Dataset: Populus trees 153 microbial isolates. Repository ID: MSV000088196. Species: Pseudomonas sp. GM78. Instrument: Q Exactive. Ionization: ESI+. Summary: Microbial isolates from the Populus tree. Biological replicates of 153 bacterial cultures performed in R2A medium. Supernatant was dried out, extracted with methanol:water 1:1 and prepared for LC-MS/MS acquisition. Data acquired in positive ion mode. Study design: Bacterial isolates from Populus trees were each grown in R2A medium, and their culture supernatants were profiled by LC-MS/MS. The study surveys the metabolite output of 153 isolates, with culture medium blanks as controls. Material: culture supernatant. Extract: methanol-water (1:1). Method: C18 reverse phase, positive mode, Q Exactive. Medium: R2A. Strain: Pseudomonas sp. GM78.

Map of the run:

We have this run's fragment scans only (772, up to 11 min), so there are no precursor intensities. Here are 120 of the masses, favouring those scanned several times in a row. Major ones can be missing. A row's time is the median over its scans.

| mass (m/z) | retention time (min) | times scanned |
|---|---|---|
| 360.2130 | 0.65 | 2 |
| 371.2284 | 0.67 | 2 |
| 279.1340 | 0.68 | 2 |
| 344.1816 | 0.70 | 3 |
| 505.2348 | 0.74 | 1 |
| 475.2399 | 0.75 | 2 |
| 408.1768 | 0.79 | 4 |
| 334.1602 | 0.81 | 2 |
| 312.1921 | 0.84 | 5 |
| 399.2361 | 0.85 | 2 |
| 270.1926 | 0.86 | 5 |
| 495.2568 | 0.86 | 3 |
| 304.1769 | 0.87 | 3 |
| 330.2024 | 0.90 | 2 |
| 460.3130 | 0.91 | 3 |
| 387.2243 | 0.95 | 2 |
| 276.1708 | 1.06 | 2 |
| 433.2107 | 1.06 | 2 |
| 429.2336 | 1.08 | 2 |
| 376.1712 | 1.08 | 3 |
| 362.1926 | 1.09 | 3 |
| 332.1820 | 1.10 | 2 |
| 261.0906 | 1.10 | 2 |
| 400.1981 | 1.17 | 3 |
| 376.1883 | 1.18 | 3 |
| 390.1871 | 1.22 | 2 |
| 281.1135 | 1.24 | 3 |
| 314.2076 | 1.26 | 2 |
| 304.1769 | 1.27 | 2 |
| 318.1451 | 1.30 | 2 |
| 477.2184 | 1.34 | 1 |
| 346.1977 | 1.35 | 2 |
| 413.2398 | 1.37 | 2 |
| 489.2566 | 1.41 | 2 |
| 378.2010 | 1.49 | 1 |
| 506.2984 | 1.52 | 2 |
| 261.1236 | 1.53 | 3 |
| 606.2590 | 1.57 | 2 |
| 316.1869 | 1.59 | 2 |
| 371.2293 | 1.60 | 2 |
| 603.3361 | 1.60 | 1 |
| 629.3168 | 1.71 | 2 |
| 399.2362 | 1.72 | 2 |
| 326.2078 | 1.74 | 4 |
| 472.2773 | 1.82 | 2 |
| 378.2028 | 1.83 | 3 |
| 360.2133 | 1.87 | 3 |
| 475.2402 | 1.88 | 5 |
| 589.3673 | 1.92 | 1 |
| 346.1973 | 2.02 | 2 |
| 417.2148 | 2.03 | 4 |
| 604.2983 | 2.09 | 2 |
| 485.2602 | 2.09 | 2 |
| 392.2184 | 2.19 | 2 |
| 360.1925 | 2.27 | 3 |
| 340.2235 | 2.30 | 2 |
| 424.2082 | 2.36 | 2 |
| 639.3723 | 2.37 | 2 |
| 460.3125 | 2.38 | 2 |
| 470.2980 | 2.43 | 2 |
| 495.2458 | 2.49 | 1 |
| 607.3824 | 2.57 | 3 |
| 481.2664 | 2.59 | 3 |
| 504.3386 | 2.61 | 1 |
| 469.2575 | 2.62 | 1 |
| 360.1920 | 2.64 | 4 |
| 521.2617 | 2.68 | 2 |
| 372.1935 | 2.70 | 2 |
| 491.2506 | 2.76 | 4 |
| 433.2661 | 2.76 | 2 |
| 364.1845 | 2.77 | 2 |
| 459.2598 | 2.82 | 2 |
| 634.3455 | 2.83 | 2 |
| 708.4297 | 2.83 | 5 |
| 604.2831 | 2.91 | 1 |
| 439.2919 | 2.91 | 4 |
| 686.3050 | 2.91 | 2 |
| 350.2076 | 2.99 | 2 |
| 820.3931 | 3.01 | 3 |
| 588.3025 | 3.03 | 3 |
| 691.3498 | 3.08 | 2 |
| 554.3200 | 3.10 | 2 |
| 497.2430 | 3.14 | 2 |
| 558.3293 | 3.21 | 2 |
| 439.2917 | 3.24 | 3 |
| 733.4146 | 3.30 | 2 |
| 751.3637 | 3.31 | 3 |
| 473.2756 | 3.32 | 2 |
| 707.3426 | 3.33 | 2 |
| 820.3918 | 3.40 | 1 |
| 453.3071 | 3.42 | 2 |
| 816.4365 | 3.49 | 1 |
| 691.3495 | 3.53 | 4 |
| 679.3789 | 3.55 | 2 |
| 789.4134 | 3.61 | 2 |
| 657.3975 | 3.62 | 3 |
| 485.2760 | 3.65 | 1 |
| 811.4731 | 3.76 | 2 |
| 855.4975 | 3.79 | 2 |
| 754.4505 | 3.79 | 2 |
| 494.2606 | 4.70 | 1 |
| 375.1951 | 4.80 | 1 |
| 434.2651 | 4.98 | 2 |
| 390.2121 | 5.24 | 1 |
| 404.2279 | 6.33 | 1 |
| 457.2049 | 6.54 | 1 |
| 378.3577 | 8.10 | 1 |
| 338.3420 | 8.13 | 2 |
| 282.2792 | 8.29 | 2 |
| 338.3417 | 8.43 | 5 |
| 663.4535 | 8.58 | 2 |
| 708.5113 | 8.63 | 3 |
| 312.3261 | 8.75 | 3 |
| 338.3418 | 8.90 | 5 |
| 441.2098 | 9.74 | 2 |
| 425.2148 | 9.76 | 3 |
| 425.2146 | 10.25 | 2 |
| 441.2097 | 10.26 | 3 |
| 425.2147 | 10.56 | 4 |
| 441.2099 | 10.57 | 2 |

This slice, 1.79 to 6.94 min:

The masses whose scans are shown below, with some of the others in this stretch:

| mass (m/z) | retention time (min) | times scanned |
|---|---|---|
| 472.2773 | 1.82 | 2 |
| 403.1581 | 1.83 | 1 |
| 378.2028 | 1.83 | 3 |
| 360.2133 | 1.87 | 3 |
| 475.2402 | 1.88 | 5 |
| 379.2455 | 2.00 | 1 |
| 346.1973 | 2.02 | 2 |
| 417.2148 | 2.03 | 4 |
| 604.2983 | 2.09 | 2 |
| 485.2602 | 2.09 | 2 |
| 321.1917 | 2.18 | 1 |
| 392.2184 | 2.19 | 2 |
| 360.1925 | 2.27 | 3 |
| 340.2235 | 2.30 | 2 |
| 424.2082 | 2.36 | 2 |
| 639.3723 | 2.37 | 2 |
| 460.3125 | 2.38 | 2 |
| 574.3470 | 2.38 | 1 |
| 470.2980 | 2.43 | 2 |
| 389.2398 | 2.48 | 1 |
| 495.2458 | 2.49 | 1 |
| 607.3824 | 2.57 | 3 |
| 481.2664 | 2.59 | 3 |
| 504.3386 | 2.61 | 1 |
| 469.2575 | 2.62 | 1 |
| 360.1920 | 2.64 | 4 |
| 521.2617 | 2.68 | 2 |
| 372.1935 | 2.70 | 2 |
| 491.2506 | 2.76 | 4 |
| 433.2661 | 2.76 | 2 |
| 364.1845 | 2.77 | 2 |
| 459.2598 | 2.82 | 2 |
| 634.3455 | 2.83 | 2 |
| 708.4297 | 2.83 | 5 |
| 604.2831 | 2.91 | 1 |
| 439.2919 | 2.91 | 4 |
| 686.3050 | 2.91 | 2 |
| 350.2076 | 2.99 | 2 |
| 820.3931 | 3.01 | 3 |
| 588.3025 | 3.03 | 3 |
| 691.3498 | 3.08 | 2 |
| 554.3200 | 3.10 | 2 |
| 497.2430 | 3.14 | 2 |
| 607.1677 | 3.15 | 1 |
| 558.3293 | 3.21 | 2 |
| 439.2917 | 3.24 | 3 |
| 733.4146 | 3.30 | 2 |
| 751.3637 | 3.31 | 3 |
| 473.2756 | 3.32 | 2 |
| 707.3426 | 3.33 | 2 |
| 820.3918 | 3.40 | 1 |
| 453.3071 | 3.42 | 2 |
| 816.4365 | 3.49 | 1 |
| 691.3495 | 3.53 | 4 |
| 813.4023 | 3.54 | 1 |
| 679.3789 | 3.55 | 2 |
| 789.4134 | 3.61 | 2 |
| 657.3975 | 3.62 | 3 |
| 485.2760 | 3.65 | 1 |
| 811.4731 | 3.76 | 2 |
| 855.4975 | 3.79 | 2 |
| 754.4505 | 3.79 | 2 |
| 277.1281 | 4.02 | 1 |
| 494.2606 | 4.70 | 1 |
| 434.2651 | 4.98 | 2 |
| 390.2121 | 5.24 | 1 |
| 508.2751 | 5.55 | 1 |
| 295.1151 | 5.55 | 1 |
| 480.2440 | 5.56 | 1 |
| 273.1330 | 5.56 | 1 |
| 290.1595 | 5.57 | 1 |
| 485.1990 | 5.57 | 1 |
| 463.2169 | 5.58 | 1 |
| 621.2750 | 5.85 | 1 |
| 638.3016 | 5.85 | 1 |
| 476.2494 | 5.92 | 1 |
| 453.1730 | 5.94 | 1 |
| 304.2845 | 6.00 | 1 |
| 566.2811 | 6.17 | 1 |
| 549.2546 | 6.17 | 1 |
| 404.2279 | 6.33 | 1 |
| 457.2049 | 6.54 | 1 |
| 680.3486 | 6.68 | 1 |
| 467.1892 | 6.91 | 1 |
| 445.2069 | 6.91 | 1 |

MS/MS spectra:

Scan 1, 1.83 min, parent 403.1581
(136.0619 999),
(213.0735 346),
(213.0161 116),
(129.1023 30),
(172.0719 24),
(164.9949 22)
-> Tentative composition C16H28NaO10+. This ion alone may not settle the call. Some main peaks are unassigned, so the spectrum may be mixed.

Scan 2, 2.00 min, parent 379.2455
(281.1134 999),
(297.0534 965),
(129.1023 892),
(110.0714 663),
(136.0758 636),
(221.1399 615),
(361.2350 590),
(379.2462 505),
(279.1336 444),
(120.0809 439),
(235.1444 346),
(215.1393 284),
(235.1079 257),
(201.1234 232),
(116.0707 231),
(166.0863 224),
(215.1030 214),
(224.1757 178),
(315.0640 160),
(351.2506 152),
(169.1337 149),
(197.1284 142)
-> Losses from the precursor: H2O to 361.2350, CO to 351.2506. Low-mass fragments fit 169.1337 C9H17N2O+, 136.0758 C8H10NO+, 116.0707 C5H10NO2+, 110.0714 C5H8N3+. Often a marker: 136.0758 (tyrosine immonium), 110.0714 (histidine immonium); isomers are possible. No formula scored well. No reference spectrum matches.

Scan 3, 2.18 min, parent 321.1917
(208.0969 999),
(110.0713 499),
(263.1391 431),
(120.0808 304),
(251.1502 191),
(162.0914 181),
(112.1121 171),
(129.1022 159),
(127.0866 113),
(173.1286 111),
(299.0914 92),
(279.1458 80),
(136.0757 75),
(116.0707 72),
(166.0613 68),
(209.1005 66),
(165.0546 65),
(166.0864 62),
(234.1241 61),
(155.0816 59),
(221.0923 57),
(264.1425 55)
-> Low-mass fragments fit 173.1286 C8H17N2O2+, 155.0816 C7H11N2O2+, 136.0757 C8H10NO+, 127.0866 C6H11N2O+, 116.0707 C5H10NO2+, 112.1121 C7H14N+, 110.0713 C5H8N3+. Often a marker: 110.0713 (histidine immonium); isomers are possible. Ranked ion formulas (unconfirmed): C16H25N4O3+, score 0.18. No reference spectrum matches.

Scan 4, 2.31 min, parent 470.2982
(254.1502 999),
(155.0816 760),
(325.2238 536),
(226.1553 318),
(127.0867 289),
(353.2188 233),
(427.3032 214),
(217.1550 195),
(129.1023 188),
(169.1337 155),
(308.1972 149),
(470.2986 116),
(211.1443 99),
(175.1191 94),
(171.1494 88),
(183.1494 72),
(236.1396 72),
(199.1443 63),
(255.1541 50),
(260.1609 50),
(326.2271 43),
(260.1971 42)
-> C22H40N5O6+; most likely C22H39N5O6 as [M+H]+. No structure assigned. Estimated probability 0.90.
Chance of each structure for C22H39N5O6 [M+H]+:
CC(C)C(NC(=O)C(NC(=O)C(NC(=O)C1CCCN1C(=O)CN)C(C)C)C(C)C)C(=O)O (in silico) (0.12)
something else (0.88)
Peak formulas, by exact mass:
m/z 470.2986 C22H40N5O6+ precursor
m/z 353.2188 C17H29N4O4+ (loss of C5H11NO2)
m/z 325.2238 C16H29N4O3+ (loss of C6H11NO3)
m/z 308.1972 C16H26N3O3+ (loss of C6H14N2O3)
m/z 260.1971 C12H26N3O3+
m/z 260.1609 C11H22N3O4+
m/z 254.1502 C12H20N3O3+
m/z 236.1396 C12H18N3O2+
m/z 226.1553 C11H20N3O2+
m/z 217.1550 C10H21N2O3+
m/z 211.1443 C11H19N2O2+
m/z 199.1443 C10H19N2O2+
m/z 183.1494 C10H19N2O+
m/z 175.1191 C6H15N4O2+
m/z 171.1494 C9H19N2O+
m/z 169.1337 C9H17N2O+
m/z 155.0816 C7H11N2O2+
m/z 127.0867 C6H11N2O+

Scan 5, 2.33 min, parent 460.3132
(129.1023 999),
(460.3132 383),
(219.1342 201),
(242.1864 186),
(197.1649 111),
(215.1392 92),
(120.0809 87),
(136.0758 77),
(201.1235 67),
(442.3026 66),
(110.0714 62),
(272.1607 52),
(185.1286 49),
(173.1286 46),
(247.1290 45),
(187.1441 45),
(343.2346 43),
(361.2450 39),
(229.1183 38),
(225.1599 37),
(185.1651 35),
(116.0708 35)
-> C21H42N5O6+; most likely C21H41N5O6 as [M+H]+. No structure assigned. Estimated probability 0.90.
Peak formulas, by exact mass:
m/z 460.3132 C21H42N5O6+ precursor
m/z 442.3026 C21H40N5O5+ (loss of H2O)
m/z 343.2346 C16H31N4O4+ (loss of C5H11NO2)
m/z 272.1607 C12H22N3O4+ (loss of C9H20N2O2)
m/z 247.1290 C10H19N2O5+
m/z 242.1864 C12H24N3O2+
m/z 219.1342 C9H19N2O4+
m/z 215.1392 C10H19N2O3+
m/z 201.1235 C9H17N2O3+
m/z 197.1649 C11H21N2O+
m/z 187.1441 C9H19N2O2+
m/z 185.1286 C9H17N2O2+
m/z 173.1286 C8H17N2O2+
m/z 136.0758 C8H10NO+
m/z 110.0714 C5H8N3+

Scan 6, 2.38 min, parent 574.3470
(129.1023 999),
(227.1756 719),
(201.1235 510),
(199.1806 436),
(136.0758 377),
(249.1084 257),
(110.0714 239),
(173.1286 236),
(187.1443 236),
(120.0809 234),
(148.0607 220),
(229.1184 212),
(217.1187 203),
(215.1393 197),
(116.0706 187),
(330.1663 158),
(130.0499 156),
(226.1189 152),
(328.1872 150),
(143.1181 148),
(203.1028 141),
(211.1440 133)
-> Low-mass fragments fit 173.1286 C8H17N2O2+, 148.0607 C5H10NO4+, 143.1181 C7H15N2O+, 136.0758 C8H10NO+, 130.0499 C5H8NO3+, 116.0706 C5H10NO2+, 110.0714 C5H8N3+. Often a marker: 136.0758 (tyrosine immonium), 110.0714 (histidine immonium); isomers are possible. No formula scored well. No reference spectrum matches.

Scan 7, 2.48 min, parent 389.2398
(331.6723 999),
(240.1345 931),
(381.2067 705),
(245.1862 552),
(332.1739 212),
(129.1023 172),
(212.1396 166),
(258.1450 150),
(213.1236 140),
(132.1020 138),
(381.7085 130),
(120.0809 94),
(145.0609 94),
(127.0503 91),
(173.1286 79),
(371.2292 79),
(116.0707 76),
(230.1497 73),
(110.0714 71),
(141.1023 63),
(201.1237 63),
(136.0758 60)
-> C17H33N4O6+; most likely C17H32N4O6 as [M+H]+. No structure assigned. Estimated probability 0.98.
Peak formulas, by exact mass:
m/z 371.2292 C17H31N4O5+ (loss of H2O)
m/z 258.1450 C11H20N3O4+ (loss of C6H13NO2)
m/z 245.1862 C12H25N2O3+ (loss of C5H8N2O3)
m/z 240.1345 C11H18N3O3+ (loss of C6H15NO3)
m/z 230.1497 C10H20N3O3+ (loss of C7H13NO3)
m/z 213.1236 C10H17N2O3+ (loss of C7H16N2O3)
m/z 212.1396 C10H18N3O2+ (loss of C7H15NO4)
m/z 201.1237 C9H17N2O3+ (loss of C8H16N2O3)
m/z 173.1286 C8H17N2O2+
m/z 145.0609 C5H9N2O3+
m/z 141.1023 C7H13N2O+
m/z 136.0758 C8H10NO+
m/z 132.1020 C6H14NO2+
m/z 127.0503 C5H7N2O2+
m/z 116.0707 C5H10NO2+
m/z 110.0714 C5H8N3+

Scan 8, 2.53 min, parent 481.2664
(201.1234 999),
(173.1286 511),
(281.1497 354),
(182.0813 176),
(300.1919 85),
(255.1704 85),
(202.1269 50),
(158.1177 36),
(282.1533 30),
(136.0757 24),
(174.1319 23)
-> C23H37N4O7+; most likely C23H36N4O7 as [M+H]+. No structure assigned. Estimated probability 1.00. Likely class: Polypeptides.
Chance of each structure for C23H36N4O7 [M+H]+:
CCC(C)C(NC(=O)C(N)CO)C(=O)NC(C(=O)NC(Cc1ccc(O)cc1)C(=O)O)C(C)C (in silico) (0.06)
CC(C)CC(NC(=O)C(N)CO)C(=O)NC(C(=O)NC(Cc1ccc(O)cc1)C(=O)O)C(C)C (in silico) (0.04)
something else (0.90)
Peak formulas, by exact mass:
m/z 300.1919 C14H26N3O4+ (loss of C9H11NO3)
m/z 281.1497 C14H21N2O4+
m/z 255.1704 C13H23N2O3+
m/z 201.1234 C9H17N2O3+
m/z 182.0813 C9H12NO3+
m/z 173.1286 C8H17N2O2+

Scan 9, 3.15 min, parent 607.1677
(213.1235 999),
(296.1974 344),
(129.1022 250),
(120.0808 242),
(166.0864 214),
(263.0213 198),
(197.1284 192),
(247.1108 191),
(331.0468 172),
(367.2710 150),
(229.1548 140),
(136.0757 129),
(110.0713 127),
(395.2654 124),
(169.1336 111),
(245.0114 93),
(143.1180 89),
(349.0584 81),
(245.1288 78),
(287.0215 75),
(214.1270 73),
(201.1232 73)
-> Low-mass fragments fit 169.1336 C9H17N2O+, 143.1180 C7H15N2O+, 136.0757 C8H10NO+, 110.0713 C5H8N3+. Ranked ion formulas (unconfirmed): C29H27N4O11+, score 0.08. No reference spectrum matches.

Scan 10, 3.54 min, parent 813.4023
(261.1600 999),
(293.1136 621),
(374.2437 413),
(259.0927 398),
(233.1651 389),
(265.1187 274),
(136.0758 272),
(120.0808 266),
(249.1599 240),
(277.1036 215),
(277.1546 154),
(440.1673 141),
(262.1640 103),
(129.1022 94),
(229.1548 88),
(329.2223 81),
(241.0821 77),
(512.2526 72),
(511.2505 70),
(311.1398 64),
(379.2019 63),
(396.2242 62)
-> Low-mass fragments fit 136.0758 C8H10NO+. Often a marker: 136.0758 (tyrosine immonium); isomers are possible. No formula scored well. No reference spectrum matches.

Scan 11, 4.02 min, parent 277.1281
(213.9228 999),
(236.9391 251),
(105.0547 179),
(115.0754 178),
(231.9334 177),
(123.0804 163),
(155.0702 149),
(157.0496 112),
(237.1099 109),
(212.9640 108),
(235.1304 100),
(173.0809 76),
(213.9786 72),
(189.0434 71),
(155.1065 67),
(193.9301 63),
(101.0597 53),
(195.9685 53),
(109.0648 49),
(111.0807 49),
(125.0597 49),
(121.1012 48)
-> Losses from the precursor: C6H10O5 to 115.0754. Low-mass fragments fit 157.0496 C7H9O4+, 155.1065 C9H15O2+, 155.0702 C8H11O3+, 123.0804 C8H11O+, 115.0754 C6H11O2+, 105.0547 C4H9O3+, 101.0597 C5H9O2+. No formula scored well. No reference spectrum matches.

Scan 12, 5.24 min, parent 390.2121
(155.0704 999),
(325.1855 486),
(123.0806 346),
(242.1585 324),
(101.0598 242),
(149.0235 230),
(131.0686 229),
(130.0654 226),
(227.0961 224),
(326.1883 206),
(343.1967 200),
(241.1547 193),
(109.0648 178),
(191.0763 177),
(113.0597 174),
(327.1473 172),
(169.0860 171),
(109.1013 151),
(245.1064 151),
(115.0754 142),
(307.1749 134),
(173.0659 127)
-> Tentative composition C18H32NO8+. Estimated probability 0.84.
Peak formulas, by exact mass:
m/z 325.1855 C14H29O8+ (loss of C4H3N)
m/z 307.1749 C14H27O7+ (loss of C4H5NO)
m/z 169.0860 C9H13O3+
m/z 155.0704 C8H11O3+
m/z 149.0235 C8H5O3+
m/z 123.0806 C8H11O+
m/z 115.0754 C6H11O2+
m/z 113.0597 C6H9O2+
m/z 109.1013 C8H13+
m/z 109.0648 C7H9O+
m/z 101.0598 C5H9O2+

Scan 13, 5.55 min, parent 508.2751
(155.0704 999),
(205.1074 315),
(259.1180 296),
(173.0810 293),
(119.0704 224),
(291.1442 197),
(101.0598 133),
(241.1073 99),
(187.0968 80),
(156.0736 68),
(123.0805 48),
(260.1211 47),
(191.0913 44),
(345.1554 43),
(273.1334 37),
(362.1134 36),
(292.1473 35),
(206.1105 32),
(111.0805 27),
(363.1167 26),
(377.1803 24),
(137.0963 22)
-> C23H42NO11+; most likely C23H38O11 as [M+NH4]+. No structure assigned. Estimated probability 0.94. Likely class: Carboxylic acids and derivatives.
Peak formulas, by exact mass:
m/z 345.1554 C16H25O8+ (loss of C7H17NO3)
m/z 291.1442 C13H23O7+
m/z 259.1180 C12H19O6+
m/z 241.1073 C12H17O5+
m/z 205.1074 C9H17O5+
m/z 191.0913 C8H15O5+
m/z 187.0968 C9H15O4+
m/z 173.0810 C8H13O4+
m/z 155.0704 C8H11O3+
m/z 123.0805 C8H11O+
m/z 119.0704 C5H11O3+
m/z 101.0598 C5H9O2+

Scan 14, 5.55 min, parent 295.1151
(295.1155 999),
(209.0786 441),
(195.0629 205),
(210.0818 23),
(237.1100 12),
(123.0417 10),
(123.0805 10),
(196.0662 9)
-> C13H20NaO6+; most likely C13H20O6 as [M+Na]+. No structure assigned. Estimated probability 0.98.
Chance of each structure for C13H20O6 [M+Na]+:
CC1CCC(=O)OC(C)CC(=O)OC(C)CC(=O)O1 (in silico) (0.09)
CCC1CC(=O)OC(C)CC(=O)OC(C)CC(=O)O1 (0.06)
something else (0.85)
Peak formulas, by exact mass:
m/z 295.1155 C13H20NaO6+ precursor
m/z 209.0786 C9H14NaO4+ (loss of C4H6O2)
m/z 195.0629 C8H12NaO4+ (loss of C5H8O2)

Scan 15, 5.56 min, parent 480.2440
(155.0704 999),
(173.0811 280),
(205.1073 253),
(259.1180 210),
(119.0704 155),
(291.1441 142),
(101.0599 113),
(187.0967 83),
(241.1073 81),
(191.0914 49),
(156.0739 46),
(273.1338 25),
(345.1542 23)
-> C21H38NO11+; most likely C21H34O11 as [M+NH4]+. No structure assigned. Estimated probability 0.98. Likely class: Carboxylic acids and derivatives.
Chance of each structure for C21H34O11 [M+NH4]+:
COC(=O)CC(C)OC(=O)CC(C)OC(=O)CC(C)OC(=O)CC(C)OC(=O)CC(C)O (in silico) (0.18)
something else (0.82)
Peak formulas, by exact mass:
m/z 291.1441 C13H23O7+ (loss of C8H15NO4)
m/z 259.1180 C12H19O6+
m/z 241.1073 C12H17O5+
m/z 205.1073 C9H17O5+
m/z 191.0914 C8H15O5+
m/z 187.0967 C9H15O4+
m/z 173.0811 C8H13O4+
m/z 155.0704 C8H11O3+
m/z 119.0704 C5H11O3+
m/z 101.0599 C5H9O2+

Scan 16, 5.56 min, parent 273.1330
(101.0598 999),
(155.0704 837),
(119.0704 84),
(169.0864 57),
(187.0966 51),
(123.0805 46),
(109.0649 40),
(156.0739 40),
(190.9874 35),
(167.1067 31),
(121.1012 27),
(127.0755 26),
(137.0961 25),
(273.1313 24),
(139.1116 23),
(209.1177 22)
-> Elutes with scan 14, and the two masses fit one molecule, C13H20O6, as [M+Na]+ there and [M+H]+ here. The ion is then C13H21O6+.
Peak formulas, by exact mass:
m/z 273.1313 C13H21O6+ precursor
m/z 187.0966 C9H15O4+ (loss of C4H6O2)
m/z 169.0864 C9H13O3+ (loss of C4H8O3)
m/z 155.0704 C8H11O3+ (loss of C5H10O3)
m/z 123.0805 C8H11O+ (loss of C5H10O5)
m/z 119.0704 C5H11O3+ (loss of C8H10O3)
m/z 101.0598 C5H9O2+ (loss of C8H12O4)

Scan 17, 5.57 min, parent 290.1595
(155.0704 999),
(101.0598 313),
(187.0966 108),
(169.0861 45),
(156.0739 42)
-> Comes out with scan 14, and the two masses fit one molecule, C13H20O6, as [M+Na]+ there and [M+NH4]+ here. So this ion is probably C13H24NO6+.
Peak formulas, by exact mass:
m/z 187.0966 C9H15O4+ (loss of C4H9NO2)
m/z 169.0861 C9H13O3+ (loss of C4H11NO3)
m/z 155.0704 C8H11O3+ (loss of C5H13NO3)
m/z 101.0598 C5H9O2+ (loss of C8H15NO4)

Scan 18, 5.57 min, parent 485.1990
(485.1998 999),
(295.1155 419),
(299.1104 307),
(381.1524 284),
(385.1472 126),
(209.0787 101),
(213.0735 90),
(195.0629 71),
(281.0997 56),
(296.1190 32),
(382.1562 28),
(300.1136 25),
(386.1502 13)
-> Comes out with scan 15, and together they fit one molecule, C21H34O11, as [M+NH4]+ there and [M+Na]+ here. So this ion is probably C21H34NaO11+.
Chance of each structure for C21H34O11 [M+Na]+:
COC(=O)CC(C)OC(=O)CC(C)OC(=O)CC(C)OC(=O)CC(C)OC(=O)CC(C)O (in silico) (0.23)
something else (0.77)
Peak formulas, by exact mass:
m/z 485.1998 C21H34NaO11+ precursor
m/z 385.1472 C16H26NaO9+ (loss of C5H8O2)
m/z 381.1524 C17H26NaO8+ (loss of C4H8O3)
m/z 299.1104 C12H20NaO7+ (loss of C9H14O4)
m/z 295.1155 C13H20NaO6+ (loss of C8H14O5)
m/z 281.0997 C12H18NaO6+
m/z 213.0735 C8H14NaO5+
m/z 209.0787 C9H14NaO4+
m/z 195.0629 C8H12NaO4+

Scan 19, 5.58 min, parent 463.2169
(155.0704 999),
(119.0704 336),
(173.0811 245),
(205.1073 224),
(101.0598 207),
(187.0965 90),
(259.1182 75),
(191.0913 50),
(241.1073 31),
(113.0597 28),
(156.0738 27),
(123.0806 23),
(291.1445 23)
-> Comes out with scan 15, and the two masses fit one molecule, C21H34O11, as [M+NH4]+ there and [M+H]+ here. The ion is then C21H35O11+.
Peak formulas, by exact mass:
m/z 259.1182 C12H19O6+
m/z 205.1073 C9H17O5+
m/z 191.0913 C8H15O5+
m/z 187.0965 C9H15O4+
m/z 173.0811 C8H13O4+
m/z 155.0704 C8H11O3+
m/z 119.0704 C5H11O3+
m/z 101.0598 C5H9O2+

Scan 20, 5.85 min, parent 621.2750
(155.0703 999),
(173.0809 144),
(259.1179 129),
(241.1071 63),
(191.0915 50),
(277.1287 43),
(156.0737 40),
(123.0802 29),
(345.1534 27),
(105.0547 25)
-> [M+H]+ of C28H44O15; best candidate, uncertain: CC(O)CC(=O)OC(C)CC(=O)OC(C)CC(=O)OC(C)CC(=O)OC(C)CC(=O)OC(C)CC(=O)OC(C)CC(=O)O. Estimated probability 0.63. Likely class: Carboxylic acids and derivatives.
Chance of each structure for C28H44O15 [M+H]+:
CC(O)CC(=O)OC(C)CC(=O)OC(C)CC(=O)OC(C)CC(=O)OC(C)CC(=O)OC(C)CC(=O)OC(C)CC(=O)O (0.63)
something else (0.37)
Peak formulas, by exact mass:
m/z 277.1287 C12H21O7+
m/z 259.1179 C12H19O6+
m/z 241.1071 C12H17O5+
m/z 191.0915 C8H15O5+
m/z 173.0809 C8H13O4+
m/z 155.0703 C8H11O3+

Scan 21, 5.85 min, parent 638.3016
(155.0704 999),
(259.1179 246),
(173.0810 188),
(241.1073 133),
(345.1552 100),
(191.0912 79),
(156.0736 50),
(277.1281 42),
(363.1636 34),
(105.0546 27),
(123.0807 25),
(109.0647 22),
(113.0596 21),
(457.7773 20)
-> Comes out with scan 20, and the two masses fit one molecule, C28H44O15, as [M+H]+ there and [M+NH4]+ here. [M+NH4]+ of C28H44O15, probably CC(O)CC(=O)OC(C)CC(=O)OC(C)CC(=O)OC(C)CC(=O)OC(C)CC(=O)OC(C)CC(=O)OC(C)CC(=O)O. Estimated probability 0.73. Likely class: Carboxylic acids and derivatives.
Chance of each structure for C28H44O15 [M+NH4]+:
CC(O)CC(=O)OC(C)CC(=O)OC(C)CC(=O)OC(C)CC(=O)OC(C)CC(=O)OC(C)CC(=O)OC(C)CC(=O)O (0.73)
something else (0.27)
Peak formulas, by exact mass:
m/z 345.1552 C16H25O8+
m/z 277.1281 C12H21O7+
m/z 259.1179 C12H19O6+
m/z 241.1073 C12H17O5+
m/z 191.0912 C8H15O5+
m/z 173.0810 C8H13O4+
m/z 155.0704 C8H11O3+

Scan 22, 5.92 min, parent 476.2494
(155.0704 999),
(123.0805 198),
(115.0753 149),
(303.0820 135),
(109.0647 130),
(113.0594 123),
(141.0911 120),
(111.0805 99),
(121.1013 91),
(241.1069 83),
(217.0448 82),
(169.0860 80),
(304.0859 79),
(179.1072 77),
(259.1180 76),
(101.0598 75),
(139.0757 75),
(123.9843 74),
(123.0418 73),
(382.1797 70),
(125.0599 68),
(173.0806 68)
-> Tentative composition C22H38NO10+. Estimated probability 0.59.
Peak formulas, by exact mass:
m/z 259.1180 C12H19O6+
m/z 241.1069 C12H17O5+
m/z 179.1072 C11H15O2+
m/z 173.0806 C8H13O4+
m/z 169.0860 C9H13O3+
m/z 155.0704 C8H11O3+
m/z 141.0911 C8H13O2+
m/z 139.0757 C8H11O2+
m/z 125.0599 C7H9O2+
m/z 123.0805 C8H11O+
m/z 121.1013 C9H13+
m/z 115.0753 C6H11O2+
m/z 113.0594 C6H9O2+
m/z 111.0805 C7H11O+
m/z 109.0647 C7H9O+
m/z 101.0598 C5H9O2+

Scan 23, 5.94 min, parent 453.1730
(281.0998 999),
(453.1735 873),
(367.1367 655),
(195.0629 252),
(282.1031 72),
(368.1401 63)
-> [M+Na]+ of C20H30O10; a weak lead is CC1CC(=O)OC(C)CC(=O)OC(C)CC(=O)OC(C)CC(=O)OC(C)CC(=O)O1 or something close to it. Estimated probability 0.50. Likely class: Carboxylic acids and derivatives.
Chance of each structure for C20H30O10 [M+Na]+:
CC1CC(=O)OC(C)CC(=O)OC(C)CC(=O)OC(C)CC(=O)OC(C)CC(=O)O1 (0.32)
CCC1OC(=O)C(CC)OC(=O)C(CC)OC(=O)C(CC)OC(=O)C(CC)OC1=O (0.04)
something else (0.64)
Peak formulas, by exact mass:
m/z 453.1735 C20H30NaO10+ precursor
m/z 367.1367 C16H24NaO8+ (loss of C4H6O2)
m/z 281.0998 C12H18NaO6+ (loss of C8H12O4)
m/z 195.0629 C8H12NaO4+

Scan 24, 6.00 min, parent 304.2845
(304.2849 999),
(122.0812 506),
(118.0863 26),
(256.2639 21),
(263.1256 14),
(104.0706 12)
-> The ion is C17H38NO3+. Estimated probability 0.91. Likely class: Organonitrogen compounds.
Peak formulas, by exact mass:
m/z 304.2849 C17H38NO3+ precursor
m/z 256.2639 C16H34NO+ (loss of CH4O2)
m/z 122.0812 C4H12NO3+ (loss of C13H26)
m/z 118.0863 C5H12NO2+ (loss of C12H26O)

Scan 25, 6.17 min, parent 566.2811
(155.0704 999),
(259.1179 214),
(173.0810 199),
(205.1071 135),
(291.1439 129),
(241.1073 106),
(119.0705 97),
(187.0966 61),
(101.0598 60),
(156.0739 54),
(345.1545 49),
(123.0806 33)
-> C25H44NO13+; most likely C25H40O13 as [M+NH4]+. No structure assigned. Estimated probability 0.98. Likely class: Carboxylic acids and derivatives.
Chance of each structure for C25H40O13 [M+NH4]+:
COC(=O)CC(C)OC(=O)CC(C)OC(=O)CC(C)OC(=O)CC(C)OC(=O)CC(C)OC(=O)CC(C)O (in silico) (0.16)
something else (0.84)
Peak formulas, by exact mass:
m/z 345.1545 C16H25O8+
m/z 291.1439 C13H23O7+
m/z 259.1179 C12H19O6+
m/z 241.1073 C12H17O5+
m/z 205.1071 C9H17O5+
m/z 187.0966 C9H15O4+
m/z 173.0810 C8H13O4+
m/z 155.0704 C8H11O3+
m/z 119.0705 C5H11O3+
m/z 101.0598 C5H9O2+

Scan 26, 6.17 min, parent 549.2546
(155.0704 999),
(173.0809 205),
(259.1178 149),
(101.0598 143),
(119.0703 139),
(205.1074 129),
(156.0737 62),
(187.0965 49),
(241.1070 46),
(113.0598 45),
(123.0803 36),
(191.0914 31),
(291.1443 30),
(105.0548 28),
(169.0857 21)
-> Elutes with scan 25, and the two masses fit one molecule, C25H40O13, as [M+NH4]+ there and [M+H]+ here. So this ion is probably C25H41O13+.
Chance of each structure for C25H40O13 [M+H]+:
CCC(O)C(=O)OC(CC)C(=O)OC(CC)C(=O)OC(CC)C(=O)OC(CC)C(=O)OC(CC)C(=O)OC (0.38)
something else (0.62)
Peak formulas, by exact mass:
m/z 259.1178 C12H19O6+
m/z 241.1070 C12H17O5+
m/z 205.1074 C9H17O5+
m/z 187.0965 C9H15O4+
m/z 173.0809 C8H13O4+
m/z 155.0704 C8H11O3+
m/z 119.0703 C5H11O3+
m/z 113.0598 C6H9O2+
m/z 101.0598 C5H9O2+

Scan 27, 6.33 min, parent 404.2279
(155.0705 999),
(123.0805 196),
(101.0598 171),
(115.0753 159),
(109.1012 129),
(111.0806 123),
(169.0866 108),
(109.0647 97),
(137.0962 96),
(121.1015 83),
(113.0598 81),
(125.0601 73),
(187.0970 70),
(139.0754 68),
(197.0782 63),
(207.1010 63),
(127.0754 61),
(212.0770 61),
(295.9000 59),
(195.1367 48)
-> Tentative composition C19H34NO8+. Estimated probability 0.55.
Chance of each structure for C19H30O8 [M+NH4]+:
CC1=CC(=O)CC(C)(C)C1C=CC(CO)OC1OC(CO)C(O)C(O)C1O (0.16)
Apocynoside I, CC(O)C=CC1C(COC2OC(CO)C(O)C(O)C2O)=CC(=O)CC1(C)C (0.05)
something else (0.79)
Peak formulas, by exact mass:
m/z 212.0770 C6H14NO7+ (loss of C13H20O)
m/z 207.1010 C12H15O3+
m/z 187.0970 C9H15O4+
m/z 169.0866 C9H13O3+
m/z 155.0705 C8H11O3+
m/z 139.0754 C8H11O2+
m/z 137.0962 C9H13O+
m/z 127.0754 C7H11O2+
m/z 125.0601 C7H9O2+
m/z 123.0805 C8H11O+
m/z 121.1015 C9H13+
m/z 115.0753 C6H11O2+
m/z 113.0598 C6H9O2+
m/z 111.0806 C7H11O+
m/z 109.1012 C8H13+
m/z 109.0647 C7H9O+
m/z 101.0598 C5H9O2+

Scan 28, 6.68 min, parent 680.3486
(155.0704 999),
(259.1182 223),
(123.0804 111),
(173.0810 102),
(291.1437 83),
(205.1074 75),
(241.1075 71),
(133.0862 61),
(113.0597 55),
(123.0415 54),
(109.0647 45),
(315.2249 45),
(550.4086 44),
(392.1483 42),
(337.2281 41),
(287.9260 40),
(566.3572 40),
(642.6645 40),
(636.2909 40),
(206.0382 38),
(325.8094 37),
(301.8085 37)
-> Low-mass fragments fit 173.0810 C8H13O4+, 155.0704 C8H11O3+, 133.0862 C6H13O3+, 123.0804 C8H11O+, 113.0597 C6H9O2+. No formula scored well. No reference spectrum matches.

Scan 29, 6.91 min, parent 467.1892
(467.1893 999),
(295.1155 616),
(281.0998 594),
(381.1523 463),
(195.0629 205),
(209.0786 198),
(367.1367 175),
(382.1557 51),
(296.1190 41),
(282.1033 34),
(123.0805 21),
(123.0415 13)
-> C21H32NaO10+; most likely C21H32O10 as [M+Na]+. No structure assigned. Estimated probability 0.80.
Chance of each structure for C21H32O10 [M+Na]+:
CC1CCC(=O)OC(C)CC(=O)OC(C)CC(=O)OC(C)CC(=O)OC(C)CC(=O)O1 (in silico) (0.19)
something else (0.81)
Peak formulas, by exact mass:
m/z 467.1893 C21H32NaO10+ precursor
m/z 381.1523 C17H26NaO8+ (loss of C4H6O2)
m/z 367.1367 C16H24NaO8+ (loss of C5H8O2)
m/z 295.1155 C13H20NaO6+ (loss of C8H12O4)
m/z 281.0998 C12H18NaO6+ (loss of C9H14O4)
m/z 209.0786 C9H14NaO4+
m/z 195.0629 C8H12NaO4+

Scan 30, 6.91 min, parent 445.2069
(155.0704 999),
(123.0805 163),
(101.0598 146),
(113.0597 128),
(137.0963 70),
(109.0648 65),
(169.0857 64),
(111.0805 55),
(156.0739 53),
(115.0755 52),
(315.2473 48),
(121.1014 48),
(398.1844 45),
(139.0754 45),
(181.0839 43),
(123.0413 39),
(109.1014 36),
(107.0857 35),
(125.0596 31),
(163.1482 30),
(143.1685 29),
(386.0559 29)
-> Elutes with scan 29, and the two masses fit one molecule, C21H32O10, as [M+Na]+ there and [M+H]+ here. That would make the ion C21H33O10+.
Peak formulas, by exact mass:
m/z 169.0857 C9H13O3+
m/z 155.0704 C8H11O3+
m/z 139.0754 C8H11O2+
m/z 137.0963 C9H13O+
m/z 123.0805 C8H11O+
m/z 121.1014 C9H13+
m/z 115.0755 C6H11O2+
m/z 113.0597 C6H9O2+
m/z 111.0805 C7H11O+
m/z 109.0648 C7H9O+
m/z 101.0598 C5H9O2+

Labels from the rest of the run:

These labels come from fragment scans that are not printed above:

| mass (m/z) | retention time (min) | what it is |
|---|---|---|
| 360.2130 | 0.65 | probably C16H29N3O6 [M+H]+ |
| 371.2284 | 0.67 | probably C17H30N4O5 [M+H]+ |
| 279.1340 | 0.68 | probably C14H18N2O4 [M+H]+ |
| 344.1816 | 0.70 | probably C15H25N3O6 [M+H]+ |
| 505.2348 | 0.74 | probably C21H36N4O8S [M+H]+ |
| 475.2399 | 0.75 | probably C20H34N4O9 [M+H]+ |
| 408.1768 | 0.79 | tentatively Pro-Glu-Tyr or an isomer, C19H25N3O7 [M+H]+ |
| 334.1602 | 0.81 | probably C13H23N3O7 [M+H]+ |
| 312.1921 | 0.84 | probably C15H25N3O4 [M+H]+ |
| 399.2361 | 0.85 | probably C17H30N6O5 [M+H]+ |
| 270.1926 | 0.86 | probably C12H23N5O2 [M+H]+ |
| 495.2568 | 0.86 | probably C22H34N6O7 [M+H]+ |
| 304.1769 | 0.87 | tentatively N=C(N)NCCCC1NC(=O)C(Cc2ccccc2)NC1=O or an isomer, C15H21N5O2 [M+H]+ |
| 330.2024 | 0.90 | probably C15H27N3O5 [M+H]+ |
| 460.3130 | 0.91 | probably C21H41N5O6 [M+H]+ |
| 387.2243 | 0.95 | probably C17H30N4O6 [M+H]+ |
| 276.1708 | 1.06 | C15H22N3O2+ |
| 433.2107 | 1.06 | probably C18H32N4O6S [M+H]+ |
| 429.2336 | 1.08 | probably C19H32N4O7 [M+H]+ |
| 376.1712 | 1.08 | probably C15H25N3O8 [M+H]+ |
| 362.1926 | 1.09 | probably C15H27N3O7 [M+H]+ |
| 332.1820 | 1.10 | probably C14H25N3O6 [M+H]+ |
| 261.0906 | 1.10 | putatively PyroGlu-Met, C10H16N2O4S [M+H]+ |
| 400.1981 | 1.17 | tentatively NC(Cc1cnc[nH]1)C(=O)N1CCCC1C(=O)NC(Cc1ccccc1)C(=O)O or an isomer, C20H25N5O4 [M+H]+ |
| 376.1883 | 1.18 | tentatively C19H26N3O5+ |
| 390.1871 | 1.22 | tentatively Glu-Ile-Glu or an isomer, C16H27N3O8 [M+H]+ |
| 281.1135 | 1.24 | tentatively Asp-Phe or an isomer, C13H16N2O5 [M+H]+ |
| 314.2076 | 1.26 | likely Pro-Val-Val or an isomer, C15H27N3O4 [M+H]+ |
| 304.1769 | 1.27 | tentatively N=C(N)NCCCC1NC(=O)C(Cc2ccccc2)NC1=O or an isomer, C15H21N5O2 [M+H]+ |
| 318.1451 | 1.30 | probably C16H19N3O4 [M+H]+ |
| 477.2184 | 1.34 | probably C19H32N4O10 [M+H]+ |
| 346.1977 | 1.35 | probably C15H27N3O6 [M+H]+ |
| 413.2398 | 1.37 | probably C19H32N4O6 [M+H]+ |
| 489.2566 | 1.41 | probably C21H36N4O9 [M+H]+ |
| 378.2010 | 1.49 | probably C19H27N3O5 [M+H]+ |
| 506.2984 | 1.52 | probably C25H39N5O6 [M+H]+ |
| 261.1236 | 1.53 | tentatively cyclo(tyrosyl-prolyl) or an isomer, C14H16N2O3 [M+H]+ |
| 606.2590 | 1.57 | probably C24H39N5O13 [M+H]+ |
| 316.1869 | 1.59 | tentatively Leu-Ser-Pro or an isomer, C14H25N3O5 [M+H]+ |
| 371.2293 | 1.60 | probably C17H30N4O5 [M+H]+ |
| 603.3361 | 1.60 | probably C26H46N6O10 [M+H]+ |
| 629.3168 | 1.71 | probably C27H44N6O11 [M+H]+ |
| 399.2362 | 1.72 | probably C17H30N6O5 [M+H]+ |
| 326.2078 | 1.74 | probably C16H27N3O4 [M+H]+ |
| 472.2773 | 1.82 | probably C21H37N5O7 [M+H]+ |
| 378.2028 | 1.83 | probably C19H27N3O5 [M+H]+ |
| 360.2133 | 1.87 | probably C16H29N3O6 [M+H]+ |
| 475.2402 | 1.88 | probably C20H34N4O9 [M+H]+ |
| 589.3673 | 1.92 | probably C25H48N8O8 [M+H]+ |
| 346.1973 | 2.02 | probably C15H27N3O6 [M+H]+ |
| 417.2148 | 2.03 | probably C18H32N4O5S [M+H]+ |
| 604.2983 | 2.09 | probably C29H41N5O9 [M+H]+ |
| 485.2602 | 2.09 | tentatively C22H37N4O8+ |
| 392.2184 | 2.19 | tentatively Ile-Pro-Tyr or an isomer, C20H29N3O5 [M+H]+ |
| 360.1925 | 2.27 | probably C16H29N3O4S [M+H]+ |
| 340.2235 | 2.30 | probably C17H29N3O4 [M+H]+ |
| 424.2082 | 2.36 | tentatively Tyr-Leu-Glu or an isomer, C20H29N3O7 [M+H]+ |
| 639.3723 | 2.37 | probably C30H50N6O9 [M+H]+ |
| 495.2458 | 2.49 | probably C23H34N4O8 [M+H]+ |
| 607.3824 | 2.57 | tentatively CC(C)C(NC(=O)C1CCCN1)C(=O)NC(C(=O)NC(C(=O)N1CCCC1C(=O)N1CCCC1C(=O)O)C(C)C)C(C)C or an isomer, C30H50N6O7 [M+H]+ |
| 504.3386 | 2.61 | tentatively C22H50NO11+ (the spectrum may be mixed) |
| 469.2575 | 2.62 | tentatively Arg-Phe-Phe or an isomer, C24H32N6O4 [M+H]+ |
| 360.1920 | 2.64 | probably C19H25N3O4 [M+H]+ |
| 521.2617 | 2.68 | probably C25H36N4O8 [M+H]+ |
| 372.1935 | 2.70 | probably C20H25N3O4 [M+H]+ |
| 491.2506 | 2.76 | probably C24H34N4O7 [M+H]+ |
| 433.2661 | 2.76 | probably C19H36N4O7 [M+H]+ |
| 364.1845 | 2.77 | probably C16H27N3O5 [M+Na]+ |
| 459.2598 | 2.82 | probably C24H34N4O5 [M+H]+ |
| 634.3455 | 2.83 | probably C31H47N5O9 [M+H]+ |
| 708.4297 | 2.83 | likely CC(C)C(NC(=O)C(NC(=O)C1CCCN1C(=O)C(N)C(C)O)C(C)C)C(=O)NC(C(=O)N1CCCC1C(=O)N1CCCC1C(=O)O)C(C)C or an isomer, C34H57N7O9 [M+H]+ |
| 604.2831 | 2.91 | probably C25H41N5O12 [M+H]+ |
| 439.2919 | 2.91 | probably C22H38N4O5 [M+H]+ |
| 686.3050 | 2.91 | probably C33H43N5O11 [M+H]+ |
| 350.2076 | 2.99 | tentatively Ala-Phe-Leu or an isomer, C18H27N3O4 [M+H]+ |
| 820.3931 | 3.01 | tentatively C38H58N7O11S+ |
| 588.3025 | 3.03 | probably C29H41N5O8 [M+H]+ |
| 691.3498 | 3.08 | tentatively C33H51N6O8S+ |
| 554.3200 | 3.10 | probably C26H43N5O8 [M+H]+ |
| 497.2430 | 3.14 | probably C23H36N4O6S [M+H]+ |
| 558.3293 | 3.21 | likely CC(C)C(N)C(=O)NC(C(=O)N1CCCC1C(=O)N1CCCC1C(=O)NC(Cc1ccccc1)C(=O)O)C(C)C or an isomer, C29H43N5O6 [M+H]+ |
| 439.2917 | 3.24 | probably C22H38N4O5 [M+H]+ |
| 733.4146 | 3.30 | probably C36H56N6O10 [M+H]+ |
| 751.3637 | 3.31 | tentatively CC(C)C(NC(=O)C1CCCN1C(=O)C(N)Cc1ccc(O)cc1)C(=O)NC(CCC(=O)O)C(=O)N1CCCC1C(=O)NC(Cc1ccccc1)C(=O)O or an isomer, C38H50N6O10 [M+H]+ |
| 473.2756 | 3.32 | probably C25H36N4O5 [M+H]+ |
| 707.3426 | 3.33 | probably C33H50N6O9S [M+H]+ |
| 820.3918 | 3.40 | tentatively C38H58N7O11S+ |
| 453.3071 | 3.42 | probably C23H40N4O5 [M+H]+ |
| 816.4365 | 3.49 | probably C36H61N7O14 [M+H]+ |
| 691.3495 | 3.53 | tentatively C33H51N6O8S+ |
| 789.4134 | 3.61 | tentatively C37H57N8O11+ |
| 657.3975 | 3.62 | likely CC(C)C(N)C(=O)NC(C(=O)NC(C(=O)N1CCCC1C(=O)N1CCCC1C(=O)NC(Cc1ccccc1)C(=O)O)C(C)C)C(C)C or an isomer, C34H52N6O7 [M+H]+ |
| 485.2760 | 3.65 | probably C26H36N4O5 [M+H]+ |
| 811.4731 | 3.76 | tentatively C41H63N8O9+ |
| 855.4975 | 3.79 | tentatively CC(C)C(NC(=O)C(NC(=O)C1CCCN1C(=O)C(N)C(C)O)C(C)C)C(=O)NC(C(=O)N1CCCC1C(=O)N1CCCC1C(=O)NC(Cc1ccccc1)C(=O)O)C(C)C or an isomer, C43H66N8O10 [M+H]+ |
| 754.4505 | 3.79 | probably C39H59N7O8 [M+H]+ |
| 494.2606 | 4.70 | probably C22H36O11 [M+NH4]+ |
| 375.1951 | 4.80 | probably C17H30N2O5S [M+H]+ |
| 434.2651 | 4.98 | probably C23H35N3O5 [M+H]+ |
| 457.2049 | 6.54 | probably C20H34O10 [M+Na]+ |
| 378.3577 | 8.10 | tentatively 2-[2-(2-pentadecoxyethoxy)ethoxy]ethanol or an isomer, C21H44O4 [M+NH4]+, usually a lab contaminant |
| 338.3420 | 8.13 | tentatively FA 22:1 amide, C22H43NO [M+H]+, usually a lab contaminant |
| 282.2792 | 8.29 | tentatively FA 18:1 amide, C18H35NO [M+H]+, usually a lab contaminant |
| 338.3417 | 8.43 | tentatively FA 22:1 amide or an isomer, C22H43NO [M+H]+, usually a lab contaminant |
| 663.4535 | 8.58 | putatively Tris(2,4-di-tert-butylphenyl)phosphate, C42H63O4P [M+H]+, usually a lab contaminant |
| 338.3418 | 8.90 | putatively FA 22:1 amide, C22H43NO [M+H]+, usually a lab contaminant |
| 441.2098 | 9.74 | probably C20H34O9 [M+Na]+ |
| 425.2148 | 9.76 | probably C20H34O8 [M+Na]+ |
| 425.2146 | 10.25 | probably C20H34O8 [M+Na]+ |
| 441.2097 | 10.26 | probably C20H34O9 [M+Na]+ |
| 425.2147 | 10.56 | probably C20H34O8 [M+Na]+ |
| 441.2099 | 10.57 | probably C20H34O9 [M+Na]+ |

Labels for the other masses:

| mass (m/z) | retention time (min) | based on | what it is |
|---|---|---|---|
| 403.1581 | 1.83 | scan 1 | tentatively C16H28NaO10+ (the spectrum may be mixed) |
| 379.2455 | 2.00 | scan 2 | no label |
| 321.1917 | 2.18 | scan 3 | no label |
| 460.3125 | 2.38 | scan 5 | probably C21H41N5O6 [M+H]+ |
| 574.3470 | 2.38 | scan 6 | no label |
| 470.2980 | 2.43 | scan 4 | probably C22H39N5O6 [M+H]+ |
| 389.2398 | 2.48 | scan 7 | probably C17H32N4O6 [M+H]+ |
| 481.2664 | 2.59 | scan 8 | probably C23H36N4O7 [M+H]+ |
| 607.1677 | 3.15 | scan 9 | no label |
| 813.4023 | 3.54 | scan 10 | no label |
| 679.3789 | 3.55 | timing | probably [M+Na]+ of the molecule that gives 657.3975 (C34H52N6O7) |
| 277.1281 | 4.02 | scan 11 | no label |
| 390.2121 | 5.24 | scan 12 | tentatively C18H32NO8+ |
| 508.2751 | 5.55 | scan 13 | probably C23H38O11 [M+NH4]+ |
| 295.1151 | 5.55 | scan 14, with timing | probably [M+Na]+ of the molecule that gives 273.1330 (C13H20O6) |
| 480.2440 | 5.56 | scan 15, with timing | probably [M+NH4]+ of the molecule that gives 463.2169 (C21H34O11) |
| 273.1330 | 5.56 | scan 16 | probably C13H20O6 [M+H]+ |
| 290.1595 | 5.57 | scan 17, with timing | probably [M+NH4]+ of the molecule that gives 273.1330 (C13H20O6) |
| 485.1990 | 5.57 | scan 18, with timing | probably [M+Na]+ of the molecule that gives 463.2169 (C21H34O11) |
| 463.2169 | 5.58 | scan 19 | probably C21H34O11 [M+H]+ |
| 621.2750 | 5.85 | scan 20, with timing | probably [M+H]+ of the molecule that gives 638.3016 (C28H44O15), usually a lab contaminant |
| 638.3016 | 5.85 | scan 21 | likely CC(O)CC(=O)OC(C)CC(=O)OC(C)CC(=O)OC(C)CC(=O)OC(C)CC(=O)OC(C)CC(=O)OC(C)CC(=O)O, C28H44O15 [M+NH4]+, usually a lab contaminant |
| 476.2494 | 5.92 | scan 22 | tentatively C22H38NO10+ |
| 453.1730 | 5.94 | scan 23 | tentatively CC1CC(=O)OC(C)CC(=O)OC(C)CC(=O)OC(C)CC(=O)OC(C)CC(=O)O1 or an isomer, C20H30O10 [M+Na]+, usually a lab contaminant |
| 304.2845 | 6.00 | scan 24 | C17H38NO3+ |
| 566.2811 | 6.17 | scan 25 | probably C25H40O13 [M+NH4]+ |
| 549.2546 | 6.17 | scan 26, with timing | probably [M+H]+ of the molecule that gives 566.2811 (C25H40O13) |
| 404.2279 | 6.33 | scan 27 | tentatively C19H34NO8+ |
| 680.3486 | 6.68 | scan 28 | no label |
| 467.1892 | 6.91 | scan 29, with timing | probably [M+Na]+ of the molecule that gives 445.2069 (C21H32O10) |
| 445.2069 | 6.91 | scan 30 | probably C21H32O10 [M+H]+ |
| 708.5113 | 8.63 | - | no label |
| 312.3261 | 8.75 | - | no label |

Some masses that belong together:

- At 3.62 min, 2 masses probably come from one molecule, likely CC(C)C(N)C(=O)NC(C(=O)NC(C(=O)N1CCCC1C(=O)N1CCCC1C(=O)NC(Cc1ccccc1)C(=O)O)C(C)C)C(C)C or an isomer (C34H52N6O7): 657.3975 [M+H]+ and 679.3789 [M+Na]+.
- At 5.56 min, 3 masses probably come from one molecule, C13H20O6: 273.1330 [M+H]+, 295.1151 [M+Na]+ and 290.1595 [M+NH4]+.
- At 5.58 min, 3 masses probably come from one molecule, C21H34O11: 463.2169 [M+H]+, 485.1990 [M+Na]+ and 480.2440 [M+NH4]+.
- At 5.85 min, 2 masses probably come from one molecule, likely CC(O)CC(=O)OC(C)CC(=O)OC(C)CC(=O)OC(C)CC(=O)OC(C)CC(=O)OC(C)CC(=O)OC(C)CC(=O)O (C28H44O15), usually a lab contaminant: 638.3016 [M+NH4]+ and 621.2750 [M+H]+.
- At 6.17 min, 2 masses probably come from one molecule, C25H40O13: 566.2811 [M+NH4]+ and 549.2546 [M+H]+.
- At 6.91 min, 2 masses probably come from one molecule, C21H32O10: 445.2069 [M+H]+ and 467.1892 [M+Na]+.